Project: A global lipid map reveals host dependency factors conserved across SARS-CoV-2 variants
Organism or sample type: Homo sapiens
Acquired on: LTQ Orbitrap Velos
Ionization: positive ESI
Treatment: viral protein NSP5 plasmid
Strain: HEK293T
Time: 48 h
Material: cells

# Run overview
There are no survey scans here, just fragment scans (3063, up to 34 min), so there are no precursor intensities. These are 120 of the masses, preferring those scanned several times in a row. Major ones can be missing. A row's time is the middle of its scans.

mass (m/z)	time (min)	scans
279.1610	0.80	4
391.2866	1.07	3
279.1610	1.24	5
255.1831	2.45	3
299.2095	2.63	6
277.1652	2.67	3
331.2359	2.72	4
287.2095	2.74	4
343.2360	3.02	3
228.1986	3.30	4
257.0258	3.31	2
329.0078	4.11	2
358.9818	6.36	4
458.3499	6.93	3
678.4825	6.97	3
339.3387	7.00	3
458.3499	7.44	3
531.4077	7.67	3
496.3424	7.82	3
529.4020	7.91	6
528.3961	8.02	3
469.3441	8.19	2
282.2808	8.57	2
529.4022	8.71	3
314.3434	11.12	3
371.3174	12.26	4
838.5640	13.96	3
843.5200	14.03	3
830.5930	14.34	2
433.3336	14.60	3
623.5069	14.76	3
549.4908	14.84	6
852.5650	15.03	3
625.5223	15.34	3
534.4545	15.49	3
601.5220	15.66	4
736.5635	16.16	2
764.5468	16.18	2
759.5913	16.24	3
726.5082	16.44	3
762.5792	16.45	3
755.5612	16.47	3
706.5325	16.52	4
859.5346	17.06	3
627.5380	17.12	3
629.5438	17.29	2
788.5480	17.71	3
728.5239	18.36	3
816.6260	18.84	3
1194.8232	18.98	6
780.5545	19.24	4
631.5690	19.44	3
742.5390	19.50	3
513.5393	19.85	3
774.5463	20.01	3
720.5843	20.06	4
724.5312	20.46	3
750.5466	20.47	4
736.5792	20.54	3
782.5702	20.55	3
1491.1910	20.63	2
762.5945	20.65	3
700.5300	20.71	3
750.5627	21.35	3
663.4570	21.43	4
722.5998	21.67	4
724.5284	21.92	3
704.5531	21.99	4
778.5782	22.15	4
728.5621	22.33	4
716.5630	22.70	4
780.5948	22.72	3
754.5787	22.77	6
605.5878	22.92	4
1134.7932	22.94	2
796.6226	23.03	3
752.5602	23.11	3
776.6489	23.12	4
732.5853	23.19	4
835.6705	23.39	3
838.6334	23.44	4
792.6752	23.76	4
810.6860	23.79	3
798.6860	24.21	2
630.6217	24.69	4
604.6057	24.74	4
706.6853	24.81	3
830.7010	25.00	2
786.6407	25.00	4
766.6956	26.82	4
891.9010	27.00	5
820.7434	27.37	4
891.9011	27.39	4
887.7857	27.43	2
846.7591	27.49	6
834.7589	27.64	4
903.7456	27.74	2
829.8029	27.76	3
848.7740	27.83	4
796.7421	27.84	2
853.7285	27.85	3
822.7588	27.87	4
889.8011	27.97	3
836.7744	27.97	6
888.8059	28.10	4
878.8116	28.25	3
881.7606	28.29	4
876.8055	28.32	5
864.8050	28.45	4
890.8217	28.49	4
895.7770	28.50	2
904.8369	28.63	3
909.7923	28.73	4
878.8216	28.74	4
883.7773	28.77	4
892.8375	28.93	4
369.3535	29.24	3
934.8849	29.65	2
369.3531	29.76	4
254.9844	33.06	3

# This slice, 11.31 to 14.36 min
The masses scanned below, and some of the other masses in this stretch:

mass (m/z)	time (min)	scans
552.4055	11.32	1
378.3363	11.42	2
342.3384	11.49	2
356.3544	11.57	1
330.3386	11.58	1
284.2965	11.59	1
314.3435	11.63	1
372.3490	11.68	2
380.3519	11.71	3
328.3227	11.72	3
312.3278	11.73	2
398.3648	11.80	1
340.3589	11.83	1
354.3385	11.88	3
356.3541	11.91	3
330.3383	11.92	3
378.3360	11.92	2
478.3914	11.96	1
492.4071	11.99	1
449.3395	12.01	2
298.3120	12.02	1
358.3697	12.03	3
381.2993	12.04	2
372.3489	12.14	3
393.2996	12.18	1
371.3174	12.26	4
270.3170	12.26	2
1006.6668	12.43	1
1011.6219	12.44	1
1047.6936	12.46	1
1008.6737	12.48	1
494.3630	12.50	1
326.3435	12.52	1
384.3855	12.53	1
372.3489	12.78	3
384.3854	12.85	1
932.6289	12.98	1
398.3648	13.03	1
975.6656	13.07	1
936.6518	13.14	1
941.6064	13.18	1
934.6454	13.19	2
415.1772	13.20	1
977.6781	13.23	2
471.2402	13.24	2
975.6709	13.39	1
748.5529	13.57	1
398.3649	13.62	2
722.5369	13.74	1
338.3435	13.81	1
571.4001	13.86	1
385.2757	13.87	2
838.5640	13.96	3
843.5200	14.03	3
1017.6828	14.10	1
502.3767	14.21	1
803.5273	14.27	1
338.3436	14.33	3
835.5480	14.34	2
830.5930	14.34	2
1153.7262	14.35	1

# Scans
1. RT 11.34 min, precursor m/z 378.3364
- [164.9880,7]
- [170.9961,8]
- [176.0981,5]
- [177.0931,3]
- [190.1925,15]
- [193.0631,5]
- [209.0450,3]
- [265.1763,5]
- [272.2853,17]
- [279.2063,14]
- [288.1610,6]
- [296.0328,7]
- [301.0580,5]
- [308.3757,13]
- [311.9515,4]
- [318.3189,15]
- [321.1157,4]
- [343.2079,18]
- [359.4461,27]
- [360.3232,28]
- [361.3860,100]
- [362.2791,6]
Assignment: Ion formula probably C22H45NNaO2+. This ion alone may not settle the call. Much of the strong signal is not assigned to this ion.

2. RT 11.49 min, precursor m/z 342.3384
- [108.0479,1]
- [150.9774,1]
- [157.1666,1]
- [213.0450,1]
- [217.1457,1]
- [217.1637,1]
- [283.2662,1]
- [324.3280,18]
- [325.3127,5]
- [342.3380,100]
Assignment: The ion is C21H44NO2+. A better scan would help confirm this.
Structure candidates for C21H43NO2 [M+H]+, most likely first:
  N-[(2R)-1-hydroxy-3-methylbutan-2-yl]hexadecanamide, CCCCCCCCCCCCCCCC(=O)NC(CO)C(C)C: 0.14
  NAE 19:0, CCCCCCCCCCCCCCCCCCC(=O)NCCO: 0.04
  something else: 0.82
Annotated peaks:
  m/z 324.3280 C21H42NO+ loss of H2O
  m/z 325.3127 C21H41O2+ loss of NH3
  m/z 342.3380 C21H44NO2+ precursor

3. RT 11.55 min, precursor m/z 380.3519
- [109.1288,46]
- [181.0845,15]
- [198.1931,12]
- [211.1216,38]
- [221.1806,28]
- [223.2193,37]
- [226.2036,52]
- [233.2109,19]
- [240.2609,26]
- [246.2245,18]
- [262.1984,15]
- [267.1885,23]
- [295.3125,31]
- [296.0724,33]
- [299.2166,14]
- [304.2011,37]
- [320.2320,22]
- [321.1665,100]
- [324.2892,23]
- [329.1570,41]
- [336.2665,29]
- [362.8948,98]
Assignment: Ion formula probably C22H47NNaO2+. This ion alone may not settle the call. Much of the strong signal is not assigned to this ion.

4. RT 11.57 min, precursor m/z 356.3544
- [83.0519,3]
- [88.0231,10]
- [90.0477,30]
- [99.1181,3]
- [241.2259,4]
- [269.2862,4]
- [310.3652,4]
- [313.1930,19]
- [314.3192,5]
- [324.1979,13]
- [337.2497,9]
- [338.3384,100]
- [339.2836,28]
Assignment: Ion formula probably C22H46NO2+.

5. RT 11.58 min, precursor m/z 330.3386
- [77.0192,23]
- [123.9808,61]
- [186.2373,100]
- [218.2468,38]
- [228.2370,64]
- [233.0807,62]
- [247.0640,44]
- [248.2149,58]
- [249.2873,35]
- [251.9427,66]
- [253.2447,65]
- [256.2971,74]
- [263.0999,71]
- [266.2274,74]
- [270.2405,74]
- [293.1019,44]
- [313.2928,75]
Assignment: Ion formula probably C20H44NO2+. Much of the strong signal is not assigned to this ion.

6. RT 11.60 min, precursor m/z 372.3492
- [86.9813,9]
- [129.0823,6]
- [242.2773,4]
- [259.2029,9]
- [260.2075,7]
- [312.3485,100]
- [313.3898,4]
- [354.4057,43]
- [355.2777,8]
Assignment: Ion formula probably C22H46NO3+. A better scan would help confirm this.

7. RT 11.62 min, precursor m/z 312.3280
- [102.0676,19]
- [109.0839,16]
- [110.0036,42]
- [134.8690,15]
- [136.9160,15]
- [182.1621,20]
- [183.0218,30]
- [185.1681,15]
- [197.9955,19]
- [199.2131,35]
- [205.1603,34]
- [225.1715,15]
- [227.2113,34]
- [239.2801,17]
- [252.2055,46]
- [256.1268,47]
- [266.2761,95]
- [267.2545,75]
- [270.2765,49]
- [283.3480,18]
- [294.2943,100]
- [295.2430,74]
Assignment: Ion formula probably C20H42NO+. Much of the strong signal is not assigned to this ion.

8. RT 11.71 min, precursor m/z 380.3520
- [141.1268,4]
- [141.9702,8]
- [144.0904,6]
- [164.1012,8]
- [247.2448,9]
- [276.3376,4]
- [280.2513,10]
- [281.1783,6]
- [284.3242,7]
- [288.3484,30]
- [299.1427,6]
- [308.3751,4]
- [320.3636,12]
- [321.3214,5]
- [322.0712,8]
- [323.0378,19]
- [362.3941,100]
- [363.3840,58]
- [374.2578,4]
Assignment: The ion is C22H47NNaO2+. This ion alone may not settle the call. Much of the strong signal is not assigned to this ion.

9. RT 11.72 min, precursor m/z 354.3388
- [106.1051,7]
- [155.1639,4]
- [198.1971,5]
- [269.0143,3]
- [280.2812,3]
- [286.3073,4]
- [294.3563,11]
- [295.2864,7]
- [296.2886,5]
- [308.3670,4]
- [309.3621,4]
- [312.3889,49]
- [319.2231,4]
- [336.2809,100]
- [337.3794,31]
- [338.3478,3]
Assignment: Ion formula probably C22H44NO2+. A better scan would help confirm this. Much of the strong signal is not assigned to this ion.

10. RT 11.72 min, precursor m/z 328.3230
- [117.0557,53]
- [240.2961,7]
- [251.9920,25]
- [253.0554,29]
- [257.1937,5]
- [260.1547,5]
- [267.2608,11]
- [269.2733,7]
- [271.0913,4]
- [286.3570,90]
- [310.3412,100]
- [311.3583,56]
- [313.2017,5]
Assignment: Ion formula probably C20H42NO2+. Much of the strong signal is not assigned to this ion.

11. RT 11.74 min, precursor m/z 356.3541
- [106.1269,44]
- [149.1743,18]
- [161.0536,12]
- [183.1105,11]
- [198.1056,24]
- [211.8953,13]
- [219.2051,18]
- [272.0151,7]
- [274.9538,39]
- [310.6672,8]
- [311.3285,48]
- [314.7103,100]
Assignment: The ion is C22H46NO2+. Much of the strong signal is not assigned to this ion.

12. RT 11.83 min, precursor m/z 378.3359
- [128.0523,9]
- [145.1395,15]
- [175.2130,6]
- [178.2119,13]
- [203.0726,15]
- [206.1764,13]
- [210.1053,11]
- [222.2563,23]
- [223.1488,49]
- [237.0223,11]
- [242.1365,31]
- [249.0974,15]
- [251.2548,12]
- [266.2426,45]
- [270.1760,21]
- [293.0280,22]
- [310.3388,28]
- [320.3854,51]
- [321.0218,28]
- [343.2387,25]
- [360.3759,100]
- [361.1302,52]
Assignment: The ion is C22H45NNaO2+. This ion alone may not settle the call. Much of the strong signal is not assigned to this ion.

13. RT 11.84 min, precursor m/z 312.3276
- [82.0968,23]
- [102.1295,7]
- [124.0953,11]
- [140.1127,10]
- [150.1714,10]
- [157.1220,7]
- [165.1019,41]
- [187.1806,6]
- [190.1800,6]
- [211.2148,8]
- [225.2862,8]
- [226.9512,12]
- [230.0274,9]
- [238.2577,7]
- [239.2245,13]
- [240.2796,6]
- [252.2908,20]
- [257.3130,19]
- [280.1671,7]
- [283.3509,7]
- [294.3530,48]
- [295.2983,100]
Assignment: Ion formula probably C20H42NO+. Much of the strong signal is not assigned to this ion.

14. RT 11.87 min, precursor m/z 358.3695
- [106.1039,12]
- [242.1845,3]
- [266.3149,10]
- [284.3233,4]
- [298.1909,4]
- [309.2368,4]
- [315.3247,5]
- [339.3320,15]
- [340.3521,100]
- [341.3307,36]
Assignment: Ion formula probably C22H48NO2+. A better scan would help confirm this.

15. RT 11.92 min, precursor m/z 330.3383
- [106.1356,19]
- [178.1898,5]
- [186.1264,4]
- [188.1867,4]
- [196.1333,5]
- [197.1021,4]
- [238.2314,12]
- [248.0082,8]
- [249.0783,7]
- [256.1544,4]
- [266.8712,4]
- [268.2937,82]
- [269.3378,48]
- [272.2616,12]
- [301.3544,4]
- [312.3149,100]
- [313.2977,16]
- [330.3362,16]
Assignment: Ion formula probably C20H44NO2+. Much of the strong signal is not assigned to this ion.

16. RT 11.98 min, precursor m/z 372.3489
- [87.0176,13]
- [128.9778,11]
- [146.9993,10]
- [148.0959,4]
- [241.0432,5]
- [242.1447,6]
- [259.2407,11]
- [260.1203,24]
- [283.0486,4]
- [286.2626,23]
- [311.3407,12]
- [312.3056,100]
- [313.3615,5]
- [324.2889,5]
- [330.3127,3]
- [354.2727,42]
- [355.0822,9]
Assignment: Ion formula probably C22H46NO3+. Much of the strong signal is not assigned to this ion.

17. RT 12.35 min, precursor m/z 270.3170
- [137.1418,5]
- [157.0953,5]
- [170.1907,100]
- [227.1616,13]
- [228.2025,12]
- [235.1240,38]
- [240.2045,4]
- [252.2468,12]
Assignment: The ion is C18H40N+. Class: Organonitrogen compounds.
Annotated peaks:
  m/z 170.1907 C11H24N+

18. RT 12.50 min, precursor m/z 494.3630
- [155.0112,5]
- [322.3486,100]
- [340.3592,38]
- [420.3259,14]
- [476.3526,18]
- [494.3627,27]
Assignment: [M+H]+ of LPE O-20:1, C25H52NO6P.
Annotated peaks:
  m/z 155.0112 C3H8O5P+
  m/z 322.3486 C22H44N+
  m/z 340.3592 C22H46NO+
  m/z 420.3259 C22H47NO4P+ loss of C3H6O2
  m/z 476.3526 C25H51NO5P+ loss of H2O
  m/z 494.3627 C25H53NO6P+ precursor

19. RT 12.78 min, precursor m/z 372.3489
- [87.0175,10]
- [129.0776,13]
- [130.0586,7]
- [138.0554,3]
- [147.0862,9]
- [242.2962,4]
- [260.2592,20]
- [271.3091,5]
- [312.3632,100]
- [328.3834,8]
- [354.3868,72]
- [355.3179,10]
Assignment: The ion is C22H46NO3+.
Annotated peaks:
  m/z 260.2592 C15H34NO2+

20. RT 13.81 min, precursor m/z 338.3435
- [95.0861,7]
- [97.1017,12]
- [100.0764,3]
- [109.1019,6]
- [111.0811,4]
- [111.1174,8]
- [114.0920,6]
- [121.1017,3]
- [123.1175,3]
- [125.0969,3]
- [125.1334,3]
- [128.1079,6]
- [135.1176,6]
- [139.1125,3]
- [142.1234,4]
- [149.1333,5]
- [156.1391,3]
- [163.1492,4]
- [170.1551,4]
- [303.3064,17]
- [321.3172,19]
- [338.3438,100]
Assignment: C22H43NO, seen as [M+H]+: FA 22:1 amide.
Annotated peaks:
  m/z 95.0861 C7H11+
  m/z 97.1017 C7H13+
  m/z 100.0764 C5H10NO+
  m/z 109.1019 C8H13+
  m/z 111.0811 C7H11O+
  m/z 111.1174 C8H15+
  m/z 114.0920 C6H12NO+
  m/z 121.1017 C9H13+
  m/z 123.1175 C9H15+
  m/z 125.0969 C8H13O+
  m/z 125.1334 C9H17+
  m/z 128.1079 C7H14NO+
  m/z 135.1176 C10H15+
  m/z 139.1125 C9H15O+
  m/z 142.1234 C8H16NO+
  m/z 149.1333 C11H17+
  m/z 156.1391 C9H18NO+
  m/z 163.1492 C12H19+
  m/z 170.1551 C10H20NO+
  m/z 303.3064 C22H39+ loss of H2O + NH3
  m/z 321.3172 C22H41O+ loss of NH3
  m/z 338.3438 C22H44NO+ precursor

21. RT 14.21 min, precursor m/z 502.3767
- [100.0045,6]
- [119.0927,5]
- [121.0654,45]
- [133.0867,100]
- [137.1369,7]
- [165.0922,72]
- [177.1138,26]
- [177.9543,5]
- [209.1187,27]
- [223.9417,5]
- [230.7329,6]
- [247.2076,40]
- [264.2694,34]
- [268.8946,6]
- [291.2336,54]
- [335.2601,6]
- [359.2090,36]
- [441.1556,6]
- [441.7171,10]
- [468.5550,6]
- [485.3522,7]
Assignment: The ion is C27H52NO7+. Class: Benzene and substituted derivatives.
Annotated peaks:
  m/z 121.0654 C8H9O+
  m/z 165.0922 C10H13O2+
  m/z 209.1187 C12H17O3+
  m/z 247.2076 C17H27O+
  m/z 264.2694 C18H34N+
  m/z 359.2090 C18H31O7+

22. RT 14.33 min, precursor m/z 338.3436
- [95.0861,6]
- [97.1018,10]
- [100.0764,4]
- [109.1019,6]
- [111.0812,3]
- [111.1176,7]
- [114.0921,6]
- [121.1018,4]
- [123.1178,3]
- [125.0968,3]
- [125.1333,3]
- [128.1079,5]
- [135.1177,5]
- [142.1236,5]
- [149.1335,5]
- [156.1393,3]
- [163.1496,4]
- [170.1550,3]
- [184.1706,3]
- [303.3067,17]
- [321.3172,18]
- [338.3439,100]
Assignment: C22H43NO, seen as [M+H]+: FA 22:1 amide. Belongs to fatty acid amide.
Annotated peaks:
  m/z 95.0861 C7H11+
  m/z 97.1018 C7H13+
  m/z 100.0764 C5H10NO+
  m/z 109.1019 C8H13+
  m/z 111.0812 C7H11O+
  m/z 111.1176 C8H15+
  m/z 114.0921 C6H12NO+
  m/z 121.1018 C9H13+
  m/z 123.1178 C9H15+
  m/z 125.0968 C8H13O+
  m/z 125.1333 C9H17+
  m/z 128.1079 C7H14NO+
  m/z 135.1177 C10H15+
  m/z 142.1236 C8H16NO+
  m/z 149.1335 C11H17+
  m/z 156.1393 C9H18NO+
  m/z 163.1496 C12H19+
  m/z 170.1550 C10H20NO+
  m/z 184.1706 C11H22NO+
  m/z 303.3067 C22H39+ loss of H2O + NH3
  m/z 321.3172 C22H41O+ loss of NH3
  m/z 338.3439 C22H44NO+ precursor

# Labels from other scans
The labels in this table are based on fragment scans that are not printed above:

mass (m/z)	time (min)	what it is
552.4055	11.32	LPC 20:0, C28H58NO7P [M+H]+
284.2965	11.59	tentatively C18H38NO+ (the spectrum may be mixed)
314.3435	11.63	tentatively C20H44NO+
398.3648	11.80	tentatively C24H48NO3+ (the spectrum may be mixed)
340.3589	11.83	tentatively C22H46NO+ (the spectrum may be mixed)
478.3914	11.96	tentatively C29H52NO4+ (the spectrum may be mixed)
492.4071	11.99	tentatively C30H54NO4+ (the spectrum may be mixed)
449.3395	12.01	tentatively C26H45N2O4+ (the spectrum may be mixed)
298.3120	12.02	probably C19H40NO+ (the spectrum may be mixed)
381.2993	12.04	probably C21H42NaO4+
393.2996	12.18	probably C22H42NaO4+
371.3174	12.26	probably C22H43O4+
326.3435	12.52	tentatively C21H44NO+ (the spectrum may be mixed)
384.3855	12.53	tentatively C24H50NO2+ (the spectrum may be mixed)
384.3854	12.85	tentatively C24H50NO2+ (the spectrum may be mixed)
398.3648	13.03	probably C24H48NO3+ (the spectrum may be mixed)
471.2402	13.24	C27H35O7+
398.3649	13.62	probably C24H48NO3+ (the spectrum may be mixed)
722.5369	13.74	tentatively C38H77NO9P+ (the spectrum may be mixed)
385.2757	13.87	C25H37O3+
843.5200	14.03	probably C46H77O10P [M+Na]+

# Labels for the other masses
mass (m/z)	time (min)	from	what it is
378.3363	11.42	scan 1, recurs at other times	tentatively C22H45NNaO2+ (the spectrum may be mixed) (perhaps background, or a peak's tail)
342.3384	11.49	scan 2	probably C21H44NO2+
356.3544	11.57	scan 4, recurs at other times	tentatively C22H46NO2+ (perhaps background, or a peak's tail)
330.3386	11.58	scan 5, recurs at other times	tentatively C20H44NO2+ (the spectrum may be mixed) (perhaps background, or a peak's tail)
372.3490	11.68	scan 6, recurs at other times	tentatively C22H46NO3+ (perhaps background, or a peak's tail)
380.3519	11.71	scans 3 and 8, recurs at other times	tentatively C22H47NNaO2+ (the spectrum may be mixed) (perhaps background, or a peak's tail)
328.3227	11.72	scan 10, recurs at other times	tentatively C20H42NO2+ (the spectrum may be mixed) (perhaps background, or a peak's tail)
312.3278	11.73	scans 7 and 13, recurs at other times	tentatively C20H42NO+ (the spectrum may be mixed) (perhaps background, or a peak's tail)
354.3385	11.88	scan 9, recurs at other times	tentatively C22H44NO2+ (the spectrum may be mixed) (perhaps background, or a peak's tail)
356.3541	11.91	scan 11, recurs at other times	probably C22H46NO2+ (the spectrum may be mixed) (perhaps background, or a peak's tail)
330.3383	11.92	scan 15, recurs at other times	tentatively C20H44NO2+ (the spectrum may be mixed) (perhaps background, or a peak's tail)
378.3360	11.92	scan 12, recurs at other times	probably C22H45NNaO2+ (the spectrum may be mixed) (perhaps background, or a peak's tail)
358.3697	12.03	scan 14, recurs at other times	tentatively C22H48NO2+ (perhaps background, or a peak's tail)
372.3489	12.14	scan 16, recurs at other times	tentatively C22H46NO3+ (the spectrum may be mixed) (perhaps background, or a peak's tail)
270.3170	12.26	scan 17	C18H40N+
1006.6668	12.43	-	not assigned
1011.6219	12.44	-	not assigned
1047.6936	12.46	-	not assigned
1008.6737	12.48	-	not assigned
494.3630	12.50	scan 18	LPE O-20:1, C25H52NO6P [M+H]+
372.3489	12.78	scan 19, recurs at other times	C22H46NO3+ (perhaps background, or a peak's tail)
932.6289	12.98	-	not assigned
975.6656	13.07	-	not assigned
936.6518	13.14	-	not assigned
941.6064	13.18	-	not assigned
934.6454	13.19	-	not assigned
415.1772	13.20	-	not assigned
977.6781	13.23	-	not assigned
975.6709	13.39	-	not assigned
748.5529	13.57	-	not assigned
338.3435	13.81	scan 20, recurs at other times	putatively FA 22:1 amide, C22H43NO [M+H]+, usually a lab contaminant (perhaps background, or a peak's tail)
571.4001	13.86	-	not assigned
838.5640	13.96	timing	probably [M+NH4]+ of the molecule that gives 843.5200 (C46H77O10P)
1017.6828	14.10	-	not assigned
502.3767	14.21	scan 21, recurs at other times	C27H52NO7+ (perhaps background, or a peak's tail)
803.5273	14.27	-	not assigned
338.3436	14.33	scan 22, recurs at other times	putatively FA 22:1 amide, C22H43NO [M+H]+, usually a lab contaminant (perhaps background, or a peak's tail)
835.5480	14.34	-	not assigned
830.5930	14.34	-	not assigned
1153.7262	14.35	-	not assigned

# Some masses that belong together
- At 14.03 min, 2 masses probably come from one molecule, C46H77O10P: 843.5200 [M+Na]+ and 838.5640 [M+NH4]+.